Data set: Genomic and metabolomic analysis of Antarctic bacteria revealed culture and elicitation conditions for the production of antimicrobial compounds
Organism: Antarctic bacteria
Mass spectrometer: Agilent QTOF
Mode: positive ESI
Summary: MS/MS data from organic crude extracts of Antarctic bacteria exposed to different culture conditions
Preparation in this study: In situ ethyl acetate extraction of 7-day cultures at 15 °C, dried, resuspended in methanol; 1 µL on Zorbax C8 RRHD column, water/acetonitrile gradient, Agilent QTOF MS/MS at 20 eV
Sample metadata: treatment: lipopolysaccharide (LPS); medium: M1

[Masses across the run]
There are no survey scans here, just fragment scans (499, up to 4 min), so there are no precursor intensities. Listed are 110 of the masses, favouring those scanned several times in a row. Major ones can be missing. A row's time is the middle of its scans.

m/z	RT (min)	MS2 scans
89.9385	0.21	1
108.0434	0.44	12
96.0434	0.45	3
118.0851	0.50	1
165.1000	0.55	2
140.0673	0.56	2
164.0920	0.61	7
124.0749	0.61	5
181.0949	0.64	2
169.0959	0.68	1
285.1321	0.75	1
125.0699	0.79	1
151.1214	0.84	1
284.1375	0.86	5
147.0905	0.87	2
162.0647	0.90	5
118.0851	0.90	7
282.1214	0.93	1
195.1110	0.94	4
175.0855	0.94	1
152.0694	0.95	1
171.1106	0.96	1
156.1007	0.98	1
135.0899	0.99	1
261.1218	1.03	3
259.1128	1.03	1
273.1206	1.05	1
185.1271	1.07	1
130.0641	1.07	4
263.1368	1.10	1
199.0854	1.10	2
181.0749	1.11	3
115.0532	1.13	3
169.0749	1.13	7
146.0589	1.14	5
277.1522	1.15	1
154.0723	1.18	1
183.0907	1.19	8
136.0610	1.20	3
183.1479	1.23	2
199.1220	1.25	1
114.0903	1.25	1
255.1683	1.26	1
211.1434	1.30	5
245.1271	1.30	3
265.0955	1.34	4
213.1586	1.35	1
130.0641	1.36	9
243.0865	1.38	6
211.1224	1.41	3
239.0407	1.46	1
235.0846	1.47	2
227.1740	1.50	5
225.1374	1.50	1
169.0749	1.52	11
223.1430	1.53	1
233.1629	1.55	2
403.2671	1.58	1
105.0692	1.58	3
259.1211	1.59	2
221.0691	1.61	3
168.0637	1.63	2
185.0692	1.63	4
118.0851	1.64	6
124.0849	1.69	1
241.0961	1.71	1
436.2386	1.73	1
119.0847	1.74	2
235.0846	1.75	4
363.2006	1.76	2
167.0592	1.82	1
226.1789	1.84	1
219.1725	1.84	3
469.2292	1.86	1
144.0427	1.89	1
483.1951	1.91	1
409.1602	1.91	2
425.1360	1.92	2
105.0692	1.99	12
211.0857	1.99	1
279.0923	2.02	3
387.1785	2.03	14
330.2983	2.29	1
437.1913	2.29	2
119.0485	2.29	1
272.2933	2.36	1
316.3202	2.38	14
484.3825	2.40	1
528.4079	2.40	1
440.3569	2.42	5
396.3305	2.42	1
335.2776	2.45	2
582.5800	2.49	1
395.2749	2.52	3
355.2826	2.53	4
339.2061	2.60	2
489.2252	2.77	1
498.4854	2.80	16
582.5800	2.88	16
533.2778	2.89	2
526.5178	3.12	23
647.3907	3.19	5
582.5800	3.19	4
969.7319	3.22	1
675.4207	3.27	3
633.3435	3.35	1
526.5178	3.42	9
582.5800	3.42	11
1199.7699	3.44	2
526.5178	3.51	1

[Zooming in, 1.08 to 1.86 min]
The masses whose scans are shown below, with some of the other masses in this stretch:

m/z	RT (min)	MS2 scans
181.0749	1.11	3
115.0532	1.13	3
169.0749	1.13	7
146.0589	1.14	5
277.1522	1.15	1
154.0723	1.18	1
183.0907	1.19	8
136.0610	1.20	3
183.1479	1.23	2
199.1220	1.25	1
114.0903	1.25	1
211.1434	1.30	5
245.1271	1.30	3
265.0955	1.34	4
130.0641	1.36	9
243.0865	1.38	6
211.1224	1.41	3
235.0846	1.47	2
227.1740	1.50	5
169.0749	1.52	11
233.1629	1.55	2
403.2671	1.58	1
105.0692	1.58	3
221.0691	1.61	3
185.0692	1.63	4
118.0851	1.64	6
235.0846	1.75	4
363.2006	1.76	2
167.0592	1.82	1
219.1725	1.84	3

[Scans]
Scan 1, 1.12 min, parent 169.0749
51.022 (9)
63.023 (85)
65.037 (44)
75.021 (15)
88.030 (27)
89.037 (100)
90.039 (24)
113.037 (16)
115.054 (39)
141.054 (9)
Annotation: [M+H]+ of C11H8N2; best candidate, uncertain: Norharman, c1ccc2c(c1)[nH]c1cnccc12.
Assigned peaks: 51.022 = C4H3+; 63.023 = C5H3+; 65.037 = C5H5+; 89.037 = C7H5+; 113.037 = C9H5+; 115.054 = C9H7+
Structure candidates for C11H8N2 [M+H]+, most likely first: Norharman, c1ccc2c(c1)[nH]c1cnccc12, p=0.53; C1=Cc2c[nH]c3cccc(c23)C=N1, p=0.04; other, p=0.43

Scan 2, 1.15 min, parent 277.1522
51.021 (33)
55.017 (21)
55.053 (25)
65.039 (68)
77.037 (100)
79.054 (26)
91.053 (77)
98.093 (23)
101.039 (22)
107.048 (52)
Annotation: Ion C15H21N2O3+, likely [M+H]+ of C15H20N2O3; structure open. This scan alone may not settle the call.
Assigned peaks: 51.021 = C4H3+; 55.017 = C3H3O+; 55.053 = C4H7+; 65.039 = C5H5+; 77.037 = C6H5+; 79.054 = C6H7+; 91.053 = C7H7+; 101.039 = C8H5+; 107.048 = C7H7O+
Structure candidates for C15H20N2O3 [M+H]+, most likely first: Cyclo(Tyr-Leu), CC(C)CC1NC(=O)C(Cc2ccc(O)cc2)NC1=O, p=0.20; other, p=0.80

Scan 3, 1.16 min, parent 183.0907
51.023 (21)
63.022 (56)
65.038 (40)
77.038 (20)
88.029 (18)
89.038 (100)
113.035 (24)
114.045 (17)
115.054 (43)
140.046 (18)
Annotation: [M+H]+ of C12H10N2; best candidate, uncertain: Harman, Cc1nccc2c1[nH]c1ccccc12.
Assigned peaks: 51.023 = C4H3+; 63.022 = C5H3+; 65.038 = C5H5+; 77.038 = C6H5+; 89.038 = C7H5+; 115.054 = C9H7+
Structure candidates for C12H10N2 [M+H]+, most likely first: Harman, Cc1nccc2c1[nH]c1ccccc12, p=0.53; Marinoquinoline A, Cc1nc2ccccc2c2cc[nH]c12, p=0.03; other, p=0.44

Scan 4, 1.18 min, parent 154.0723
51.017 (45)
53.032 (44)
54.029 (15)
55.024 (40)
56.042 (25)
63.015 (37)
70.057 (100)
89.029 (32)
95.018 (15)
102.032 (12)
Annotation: Ion formula probably C5H8N5O+. Another ion of the same compound would help confirm this. Some main peaks are unassigned, so the spectrum may be mixed.

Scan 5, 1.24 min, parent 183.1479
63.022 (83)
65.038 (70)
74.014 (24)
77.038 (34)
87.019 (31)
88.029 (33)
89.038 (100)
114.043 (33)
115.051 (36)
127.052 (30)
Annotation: Ion C10H19N2O+, likely [M+H]+ of C10H18N2O; structure open. This scan alone may not settle the call.
Assigned peaks: 63.022 = C5H3+; 65.038 = C5H5+; 77.038 = C6H5+; 89.038 = C7H5+

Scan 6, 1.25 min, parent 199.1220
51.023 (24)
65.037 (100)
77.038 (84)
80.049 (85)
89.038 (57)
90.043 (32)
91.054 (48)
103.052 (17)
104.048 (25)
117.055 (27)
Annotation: Ion C13H15N2+, likely [M+H]+ of C13H14N2; structure open.
Assigned peaks: 51.023 = C4H3+; 65.037 = C5H5+; 77.038 = C6H5+; 80.049 = C5H6N+; 89.038 = C7H5+; 91.054 = C7H7+; 104.048 = C7H6N+

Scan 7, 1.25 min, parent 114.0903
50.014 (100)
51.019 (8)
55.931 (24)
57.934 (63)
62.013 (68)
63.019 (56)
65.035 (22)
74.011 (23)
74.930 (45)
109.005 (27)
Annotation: Ion formula probably C6H12NO+. This scan alone may not settle the call. Some main peaks are unassigned, so the spectrum may be mixed.

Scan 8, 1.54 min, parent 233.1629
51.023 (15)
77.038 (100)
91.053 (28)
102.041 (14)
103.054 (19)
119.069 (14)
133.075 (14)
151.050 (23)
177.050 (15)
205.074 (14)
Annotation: Formula candidates: C14H21N2O+ 0.09. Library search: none.

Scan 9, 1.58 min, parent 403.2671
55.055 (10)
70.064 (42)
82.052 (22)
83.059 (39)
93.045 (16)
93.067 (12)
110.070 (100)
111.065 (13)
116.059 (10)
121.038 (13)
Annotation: Small ions: 111.065 C4H7N4+, 70.064 C4H8N+, 55.055 C4H7+. No formula scored well. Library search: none.

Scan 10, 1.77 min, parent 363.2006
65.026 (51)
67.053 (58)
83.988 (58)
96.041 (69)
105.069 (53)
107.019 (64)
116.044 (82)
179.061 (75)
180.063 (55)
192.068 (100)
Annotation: Ion formula probably C18H27N4O4+. Another ion of the same compound would help confirm this.
Assigned peaks: 67.053 = C5H7+; 105.069 = C8H9+; 116.044 = C3H6N3O2+; 179.061 = C12H7N2+

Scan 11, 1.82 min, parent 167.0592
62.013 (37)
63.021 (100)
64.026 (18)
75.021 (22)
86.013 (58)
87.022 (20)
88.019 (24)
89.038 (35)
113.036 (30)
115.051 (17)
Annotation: Ion formula probably C11H7N2+. Another ion of the same compound would help confirm this.

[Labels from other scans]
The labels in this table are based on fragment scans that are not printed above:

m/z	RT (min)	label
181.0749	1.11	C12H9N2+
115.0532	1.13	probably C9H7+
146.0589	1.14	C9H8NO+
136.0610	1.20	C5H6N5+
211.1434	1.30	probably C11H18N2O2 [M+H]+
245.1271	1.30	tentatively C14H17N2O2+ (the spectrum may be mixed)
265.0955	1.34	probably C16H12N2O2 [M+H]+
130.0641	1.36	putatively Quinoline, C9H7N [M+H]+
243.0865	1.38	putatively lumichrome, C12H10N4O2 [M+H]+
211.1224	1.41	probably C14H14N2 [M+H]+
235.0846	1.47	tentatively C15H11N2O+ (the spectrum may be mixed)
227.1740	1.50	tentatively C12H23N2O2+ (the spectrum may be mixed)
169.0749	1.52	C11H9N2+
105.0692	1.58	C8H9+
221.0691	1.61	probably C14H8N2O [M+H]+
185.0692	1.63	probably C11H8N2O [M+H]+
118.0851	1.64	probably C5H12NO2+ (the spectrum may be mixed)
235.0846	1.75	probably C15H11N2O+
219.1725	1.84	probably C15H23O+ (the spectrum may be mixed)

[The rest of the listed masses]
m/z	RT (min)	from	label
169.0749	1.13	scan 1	tentatively Norharman, C11H8N2 [M+H]+
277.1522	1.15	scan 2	probably C15H20N2O3 [M+H]+
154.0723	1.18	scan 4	tentatively C5H8N5O+ (the spectrum may be mixed)
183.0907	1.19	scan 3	tentatively Harman, C12H10N2 [M+H]+
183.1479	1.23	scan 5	probably C10H18N2O [M+H]+
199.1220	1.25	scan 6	probably C13H14N2 [M+H]+
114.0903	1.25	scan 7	tentatively C6H12NO+ (the spectrum may be mixed)
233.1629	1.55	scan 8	unlabelled
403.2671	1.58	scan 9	unlabelled
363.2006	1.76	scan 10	tentatively C18H27N4O4+
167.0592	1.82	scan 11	tentatively C11H7N2+